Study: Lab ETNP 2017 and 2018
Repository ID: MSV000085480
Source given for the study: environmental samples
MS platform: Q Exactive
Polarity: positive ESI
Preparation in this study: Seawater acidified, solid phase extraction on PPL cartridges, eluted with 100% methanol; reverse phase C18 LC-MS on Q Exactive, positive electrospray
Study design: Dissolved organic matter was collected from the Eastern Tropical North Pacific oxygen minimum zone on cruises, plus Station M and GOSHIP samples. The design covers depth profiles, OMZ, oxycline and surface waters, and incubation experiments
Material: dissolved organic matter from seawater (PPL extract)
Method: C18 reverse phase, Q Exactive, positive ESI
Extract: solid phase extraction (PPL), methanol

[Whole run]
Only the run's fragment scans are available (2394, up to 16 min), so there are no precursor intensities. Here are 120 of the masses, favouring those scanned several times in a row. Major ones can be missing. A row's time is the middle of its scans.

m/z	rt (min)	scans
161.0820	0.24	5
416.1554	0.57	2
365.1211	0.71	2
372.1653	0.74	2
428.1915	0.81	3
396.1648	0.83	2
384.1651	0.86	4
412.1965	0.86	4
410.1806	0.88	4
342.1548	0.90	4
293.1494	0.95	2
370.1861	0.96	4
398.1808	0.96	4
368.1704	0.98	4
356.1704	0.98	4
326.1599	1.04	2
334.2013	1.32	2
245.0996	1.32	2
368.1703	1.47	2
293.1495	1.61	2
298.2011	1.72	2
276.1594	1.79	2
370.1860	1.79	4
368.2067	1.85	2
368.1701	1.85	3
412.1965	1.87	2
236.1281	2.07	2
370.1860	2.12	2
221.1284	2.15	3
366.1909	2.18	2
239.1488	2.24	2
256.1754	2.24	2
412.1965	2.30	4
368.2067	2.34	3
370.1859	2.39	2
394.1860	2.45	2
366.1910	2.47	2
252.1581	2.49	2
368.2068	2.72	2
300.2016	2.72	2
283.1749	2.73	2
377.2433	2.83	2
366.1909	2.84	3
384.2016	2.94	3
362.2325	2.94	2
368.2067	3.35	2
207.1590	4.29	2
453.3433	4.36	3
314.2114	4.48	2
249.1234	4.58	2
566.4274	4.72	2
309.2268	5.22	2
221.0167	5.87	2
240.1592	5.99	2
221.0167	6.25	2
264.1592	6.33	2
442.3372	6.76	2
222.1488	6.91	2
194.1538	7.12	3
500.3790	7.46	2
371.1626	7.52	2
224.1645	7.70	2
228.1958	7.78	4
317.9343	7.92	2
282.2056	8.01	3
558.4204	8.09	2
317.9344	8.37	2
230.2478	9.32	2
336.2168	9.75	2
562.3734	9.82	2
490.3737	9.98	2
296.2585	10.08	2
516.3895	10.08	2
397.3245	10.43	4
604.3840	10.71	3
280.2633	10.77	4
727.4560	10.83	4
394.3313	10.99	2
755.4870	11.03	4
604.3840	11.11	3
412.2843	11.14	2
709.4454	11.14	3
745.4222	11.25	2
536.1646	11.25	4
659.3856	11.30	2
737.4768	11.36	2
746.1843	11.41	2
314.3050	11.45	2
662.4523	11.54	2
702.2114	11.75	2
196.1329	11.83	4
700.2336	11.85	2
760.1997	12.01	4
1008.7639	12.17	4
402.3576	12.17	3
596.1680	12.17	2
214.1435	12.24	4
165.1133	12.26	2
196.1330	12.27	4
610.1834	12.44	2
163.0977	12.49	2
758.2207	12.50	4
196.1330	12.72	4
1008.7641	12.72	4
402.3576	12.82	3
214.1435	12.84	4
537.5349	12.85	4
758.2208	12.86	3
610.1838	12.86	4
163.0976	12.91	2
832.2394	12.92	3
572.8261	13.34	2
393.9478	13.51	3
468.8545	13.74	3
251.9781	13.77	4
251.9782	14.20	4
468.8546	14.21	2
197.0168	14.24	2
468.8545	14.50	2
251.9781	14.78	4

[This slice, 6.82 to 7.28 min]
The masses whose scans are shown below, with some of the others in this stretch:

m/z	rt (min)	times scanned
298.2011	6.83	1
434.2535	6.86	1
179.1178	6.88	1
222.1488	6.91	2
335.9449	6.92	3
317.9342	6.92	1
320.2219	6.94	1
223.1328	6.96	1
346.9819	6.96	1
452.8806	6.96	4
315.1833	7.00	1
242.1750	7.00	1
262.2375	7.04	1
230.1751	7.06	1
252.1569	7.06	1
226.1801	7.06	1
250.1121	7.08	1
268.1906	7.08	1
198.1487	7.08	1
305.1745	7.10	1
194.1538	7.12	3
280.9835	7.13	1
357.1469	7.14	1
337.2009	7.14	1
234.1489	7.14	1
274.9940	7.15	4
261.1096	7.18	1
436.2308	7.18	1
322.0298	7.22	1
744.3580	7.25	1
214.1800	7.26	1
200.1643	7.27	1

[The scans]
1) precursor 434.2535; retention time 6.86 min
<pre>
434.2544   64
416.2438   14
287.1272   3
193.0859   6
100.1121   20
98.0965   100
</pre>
Ion C24H36NO6+, likely [M+H]+ of C24H35NO6; structure open.
Ranked candidates for C24H35NO6 [M+H]+: CC1=CC2OC(=O)C(CN3CCCCC3)C2C(OC(=O)C(C)C)CC(C)(O)C=CC1=O: 0.11; other: 0.89
Peak assignments: 98.0965 C6H12N+; 100.1121 C6H14N+; 193.0859 C11H13O3+; 416.2438 C24H34NO5+ (loss of H2O); 434.2544 C24H36NO6+ precursor

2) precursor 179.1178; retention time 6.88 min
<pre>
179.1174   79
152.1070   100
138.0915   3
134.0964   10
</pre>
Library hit: Bupicomide; C10H14N2O; [M+H]+; c1nc(C(N)=O)ccc1CCCC.
Peak assignments: 134.0964 C9H12N+ (loss of CH3NO); 152.1070 C9H14NO+ (loss of HCN); 179.1174 C10H15N2O+ precursor

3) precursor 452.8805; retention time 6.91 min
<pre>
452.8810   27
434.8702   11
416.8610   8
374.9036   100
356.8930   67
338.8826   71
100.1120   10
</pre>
Likely inorganic or metal-containing ion.

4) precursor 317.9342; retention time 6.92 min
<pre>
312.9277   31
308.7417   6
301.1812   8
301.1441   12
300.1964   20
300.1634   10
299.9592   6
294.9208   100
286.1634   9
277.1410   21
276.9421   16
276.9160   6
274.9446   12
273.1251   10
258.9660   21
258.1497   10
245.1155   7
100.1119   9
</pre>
Likely inorganic or metal-containing ion.

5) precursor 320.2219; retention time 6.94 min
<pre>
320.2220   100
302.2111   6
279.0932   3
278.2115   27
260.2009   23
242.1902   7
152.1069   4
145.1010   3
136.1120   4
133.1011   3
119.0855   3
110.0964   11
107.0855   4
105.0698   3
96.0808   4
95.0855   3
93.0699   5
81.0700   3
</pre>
Composition C19H30NO3+; not identified further.
Peak assignments: 81.0700 C6H9+; 93.0699 C7H9+; 95.0855 C7H11+; 96.0808 C6H10N+; 105.0698 C8H9+; 107.0855 C8H11+; 110.0964 C7H12N+; 119.0855 C9H11+; 133.1011 C10H13+; 136.1120 C9H14N+; 145.1010 C11H13+; 152.1069 C9H14NO+; 242.1902 C17H24N+ (loss of C2H6O3); 260.2009 C17H26NO+ (loss of C2H4O2); 278.2115 C17H28NO2+ (loss of C2H2O); 302.2111 C19H28NO2+ (loss of H2O); 320.2220 C19H30NO3+ precursor

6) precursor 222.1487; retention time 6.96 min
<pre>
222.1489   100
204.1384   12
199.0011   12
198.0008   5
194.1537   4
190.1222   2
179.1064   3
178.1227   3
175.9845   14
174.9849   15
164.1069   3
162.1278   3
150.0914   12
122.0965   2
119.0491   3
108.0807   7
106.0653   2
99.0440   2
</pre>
Best ion formula, uncertain: C13H20NO2+.
Peak assignments: 99.0440 C5H7O2+; 106.0653 C7H8N+; 108.0807 C7H10N+; 119.0491 C8H7O+; 122.0965 C8H12N+; 150.0914 C9H12NO+ (loss of C4H8O); 162.1278 C11H16N+ (loss of C2H4O2); 164.1069 C10H14NO+ (loss of C3H6O); 178.1227 C11H16NO+ (loss of C2H4O); 179.1064 C11H15O2+ (loss of C2H5N); 190.1222 C12H16NO+ (loss of CH4O); 194.1537 C12H20NO+ (loss of CO); 204.1384 C13H18NO+ (loss of H2O); 222.1489 C13H20NO2+ precursor

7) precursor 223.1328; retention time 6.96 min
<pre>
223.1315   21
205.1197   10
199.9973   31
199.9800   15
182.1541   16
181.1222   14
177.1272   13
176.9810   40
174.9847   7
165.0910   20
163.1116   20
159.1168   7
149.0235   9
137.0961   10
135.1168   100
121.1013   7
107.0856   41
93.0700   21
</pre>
Ion C13H19O3+, likely [M+H]+ of C13H18O3; structure open.
Peak assignments: 93.0700 C7H9+; 107.0856 C8H11+; 121.1013 C9H13+; 135.1168 C10H15+ (loss of C3H4O3); 137.0961 C9H13O+ (loss of C4H6O2); 159.1168 C12H15+ (loss of CH2O2 + H2O); 163.1116 C11H15O+ (loss of C2H4O2); 165.0910 C10H13O2+ (loss of C3H6O); 177.1272 C12H17O+ (loss of CH2O2); 181.1222 C11H17O2+ (loss of C2H2O); 223.1315 C13H19O3+ precursor

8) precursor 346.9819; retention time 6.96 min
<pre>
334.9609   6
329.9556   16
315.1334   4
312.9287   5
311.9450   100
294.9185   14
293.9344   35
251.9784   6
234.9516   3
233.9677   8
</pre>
Likely inorganic or metal-containing ion.

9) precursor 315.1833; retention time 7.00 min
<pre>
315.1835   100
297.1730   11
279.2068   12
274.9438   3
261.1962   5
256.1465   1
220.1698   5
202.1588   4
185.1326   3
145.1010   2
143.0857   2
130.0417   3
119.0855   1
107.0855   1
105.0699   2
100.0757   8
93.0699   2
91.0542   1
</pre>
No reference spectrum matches. Formula candidates: C16H28ClN2O2+, score 0.17. Mass differences fit H2O to 297.1730, HCl to 279.2068. By mass alone: 145.1010 C11H13+, 143.0857 C11H11+, 119.0855 C9H11+, 107.0855 C8H11+, 105.0699 C8H9+, 100.0757 C5H10NO+, 93.0699 C7H9+, 91.0542 C7H7+.

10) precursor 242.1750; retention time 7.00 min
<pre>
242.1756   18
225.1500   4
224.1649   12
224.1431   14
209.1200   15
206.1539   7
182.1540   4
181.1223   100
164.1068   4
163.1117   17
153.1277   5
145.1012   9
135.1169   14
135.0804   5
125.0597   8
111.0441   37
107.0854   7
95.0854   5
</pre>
Composition C13H24NO3+; not identified further.
Peak assignments: 95.0854 C7H11+; 107.0854 C8H11+; 111.0441 C6H7O2+; 125.0597 C7H9O2+; 135.1169 C10H15+; 145.1012 C11H13+; 153.1277 C10H17O+ (loss of C3H7NO2); 163.1117 C11H15O+; 164.1068 C10H14NO+; 181.1223 C11H17O2+ (loss of C2H7NO); 206.1539 C13H20NO+ (loss of 2 H2O); 224.1649 C13H22NO2+ (loss of H2O); 242.1756 C13H24NO3+ precursor

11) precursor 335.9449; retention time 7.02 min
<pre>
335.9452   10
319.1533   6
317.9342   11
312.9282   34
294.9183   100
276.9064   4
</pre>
Likely inorganic or metal-containing ion.

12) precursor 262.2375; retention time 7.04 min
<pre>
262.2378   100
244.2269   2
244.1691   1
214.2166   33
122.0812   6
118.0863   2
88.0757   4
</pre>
Composition C14H32NO3+; not identified further.
Peak assignments: 88.0757 C4H10NO+; 118.0863 C5H12NO2+; 122.0812 C4H12NO3+; 214.2166 C13H28NO+ (loss of CH4O2); 244.2269 C14H30NO2+ (loss of H2O); 262.2378 C14H32NO3+ precursor

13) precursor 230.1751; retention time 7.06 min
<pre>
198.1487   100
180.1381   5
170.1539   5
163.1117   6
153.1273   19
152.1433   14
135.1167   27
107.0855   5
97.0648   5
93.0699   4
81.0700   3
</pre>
Ion C12H24NO3+, likely [M+H]+ of C12H23NO3; structure open.
Peak assignments: 93.0699 C7H9+; 97.0648 C6H9O+; 107.0855 C8H11+; 135.1167 C10H15+; 152.1433 C10H18N+ (loss of C2H6O3); 153.1273 C10H17O+ (loss of C2H7NO2); 163.1117 C11H15O+; 170.1539 C10H20NO+ (loss of C2H4O2); 180.1381 C11H18NO+; 198.1487 C11H20NO2+ (loss of CH4O)

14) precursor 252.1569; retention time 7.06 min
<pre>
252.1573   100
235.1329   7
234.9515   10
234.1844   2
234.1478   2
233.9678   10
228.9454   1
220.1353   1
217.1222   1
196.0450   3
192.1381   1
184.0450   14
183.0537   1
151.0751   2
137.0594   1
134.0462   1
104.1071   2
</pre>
Elutes with scan 13, and the two masses fit one molecule, C12H23NO3, as [M+H]+ there and [M+Na]+ here. The ion is then C12H23NNaO3+.

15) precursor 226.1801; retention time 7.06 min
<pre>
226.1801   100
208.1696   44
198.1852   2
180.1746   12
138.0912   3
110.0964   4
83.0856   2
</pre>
Ion C13H24NO2+, likely [M+H]+ of C13H23NO2; structure open.
Peak assignments: 110.0964 C7H12N+; 138.0912 C8H12NO+ (loss of C5H12O); 180.1746 C12H22N+ (loss of CH2O2); 198.1852 C12H24NO+ (loss of CO); 208.1696 C13H22NO+ (loss of H2O); 226.1801 C13H24NO2+ precursor

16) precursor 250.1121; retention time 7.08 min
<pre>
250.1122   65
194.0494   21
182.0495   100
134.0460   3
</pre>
Tentatively N-(3-methylbut-2-enyl)-2-methylsulfanyl-7H-purin-6-amine, CSc1nc(NCC=C(C)C)c2[nH]cnc2n1 (C11H15N5S, [M+H]+).
Ranked candidates for C11H15N5S [M+H]+: N-(3-methylbut-2-enyl)-2-methylsulfanyl-7H-purin-6-amine, CSc1nc(NCC=C(C)C)c2[nH]cnc2n1: 0.61; other: 0.39
Peak assignments: 182.0495 C6H8N5S+ (loss of C5H8); 194.0494 C7H8N5S+ (loss of C4H8); 250.1122 C11H16N5S+ precursor

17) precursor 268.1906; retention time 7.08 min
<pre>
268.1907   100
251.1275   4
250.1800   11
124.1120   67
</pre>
Composition C15H26NO3+; not identified further.
Peak assignments: 124.1120 C8H14N+; 250.1800 C15H24NO2+ (loss of H2O); 268.1907 C15H26NO3+ precursor

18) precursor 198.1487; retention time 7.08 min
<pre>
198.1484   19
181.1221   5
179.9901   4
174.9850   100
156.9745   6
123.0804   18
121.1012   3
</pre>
Composition C11H20NO2+; not identified further. This scan alone may not settle the call. Some main peaks are unassigned, so the spectrum may be mixed.

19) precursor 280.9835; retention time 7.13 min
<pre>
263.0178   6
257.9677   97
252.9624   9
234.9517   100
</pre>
Likely inorganic or metal-containing ion.

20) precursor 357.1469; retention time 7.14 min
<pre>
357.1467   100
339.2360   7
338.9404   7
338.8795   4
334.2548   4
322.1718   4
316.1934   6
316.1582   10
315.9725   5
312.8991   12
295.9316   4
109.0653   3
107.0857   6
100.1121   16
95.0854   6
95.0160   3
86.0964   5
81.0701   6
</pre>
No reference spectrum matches. No formula scored well. By mass alone: 109.0653 C7H9O+, 107.0857 C8H11+, 100.1121 C6H14N+, 95.0854 C7H11+, 86.0964 C5H12N+, 81.0701 C6H9+.

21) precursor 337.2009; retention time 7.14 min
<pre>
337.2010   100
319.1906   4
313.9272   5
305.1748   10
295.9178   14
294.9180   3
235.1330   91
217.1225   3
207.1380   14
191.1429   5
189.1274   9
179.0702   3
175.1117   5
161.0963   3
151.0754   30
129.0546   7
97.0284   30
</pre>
Composition C19H29O5+; not identified further.
Peak assignments: 97.0284 C5H5O2+; 129.0546 C6H9O3+; 151.0754 C9H11O2+; 175.1117 C12H15O+; 189.1274 C13H17O+; 191.1429 C13H19O+; 207.1380 C13H19O2+; 235.1330 C14H19O3+; 305.1748 C18H25O4+ (loss of CH4O); 319.1906 C19H27O4+ (loss of H2O); 337.2010 C19H29O5+ precursor

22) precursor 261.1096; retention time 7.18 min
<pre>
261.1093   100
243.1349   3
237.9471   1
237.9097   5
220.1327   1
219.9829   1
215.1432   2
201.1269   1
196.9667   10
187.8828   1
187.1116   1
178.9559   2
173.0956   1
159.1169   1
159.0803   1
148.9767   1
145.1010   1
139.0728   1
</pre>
Best ion formula, uncertain: C13H18NaO4+. This scan alone may not settle the call.

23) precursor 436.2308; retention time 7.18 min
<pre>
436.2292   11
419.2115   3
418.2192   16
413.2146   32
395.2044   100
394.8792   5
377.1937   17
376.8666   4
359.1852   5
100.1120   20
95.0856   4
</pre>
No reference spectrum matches. No formula scored well. Mass differences fit H2O to 418.2192. By mass alone: 100.1120 C6H14N+.

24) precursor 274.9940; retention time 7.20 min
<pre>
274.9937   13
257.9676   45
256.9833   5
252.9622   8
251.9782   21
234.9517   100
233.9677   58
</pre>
Likely inorganic or metal-containing ion.

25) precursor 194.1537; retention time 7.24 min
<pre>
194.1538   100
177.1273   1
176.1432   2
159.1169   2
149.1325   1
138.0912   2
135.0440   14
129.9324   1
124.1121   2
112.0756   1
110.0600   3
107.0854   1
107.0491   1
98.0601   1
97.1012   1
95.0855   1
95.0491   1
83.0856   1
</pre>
Ion C12H20NO+, likely [M+H]+ of C12H19NO; structure open.

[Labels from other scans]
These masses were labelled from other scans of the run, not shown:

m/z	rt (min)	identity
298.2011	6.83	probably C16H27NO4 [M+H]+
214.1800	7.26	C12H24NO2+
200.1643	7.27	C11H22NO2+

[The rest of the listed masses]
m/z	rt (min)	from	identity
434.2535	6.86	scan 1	probably C24H35NO6 [M+H]+
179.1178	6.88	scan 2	putatively Bupicomide, C10H14N2O [M+H]+
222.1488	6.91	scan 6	tentatively C13H20NO2+
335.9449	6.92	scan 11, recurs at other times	probably an inorganic or metal-containing ion (perhaps background, or a peak's tail)
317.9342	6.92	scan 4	probably an inorganic or metal-containing ion
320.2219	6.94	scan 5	C19H30NO3+
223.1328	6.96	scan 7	probably C13H18O3 [M+H]+
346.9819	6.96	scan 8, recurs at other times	probably an inorganic or metal-containing ion (perhaps background, or a peak's tail)
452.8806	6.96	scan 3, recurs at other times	probably an inorganic or metal-containing ion (perhaps background, or a peak's tail)
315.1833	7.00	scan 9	unassigned
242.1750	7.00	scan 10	C13H24NO3+
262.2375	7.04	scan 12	C14H32NO3+
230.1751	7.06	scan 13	probably C12H23NO3 [M+H]+
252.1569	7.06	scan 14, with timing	probably [M+Na]+ of the molecule that gives 230.1751 (C12H23NO3)
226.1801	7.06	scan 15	probably C13H23NO2 [M+H]+
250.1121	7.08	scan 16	tentatively N-(3-methylbut-2-enyl)-2-methylsulfanyl-7H-purin-6-amine, C11H15N5S [M+H]+
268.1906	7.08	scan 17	C15H26NO3+
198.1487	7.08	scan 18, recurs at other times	probably C11H20NO2+ (the spectrum may be mixed) (perhaps background, or a peak's tail)
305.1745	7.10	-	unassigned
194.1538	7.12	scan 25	probably C12H19NO [M+H]+
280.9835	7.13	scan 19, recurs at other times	probably an inorganic or metal-containing ion (perhaps background, or a peak's tail)
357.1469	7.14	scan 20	unassigned
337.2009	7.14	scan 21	C19H29O5+
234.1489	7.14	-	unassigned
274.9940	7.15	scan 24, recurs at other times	probably an inorganic or metal-containing ion (perhaps background, or a peak's tail)
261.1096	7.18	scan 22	tentatively C13H18NaO4+
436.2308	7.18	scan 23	unassigned
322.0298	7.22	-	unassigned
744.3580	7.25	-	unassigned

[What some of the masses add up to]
- At 7.06 min, 2 masses probably come from one molecule, C12H23NO3: 230.1751 [M+H]+ and 252.1569 [M+Na]+.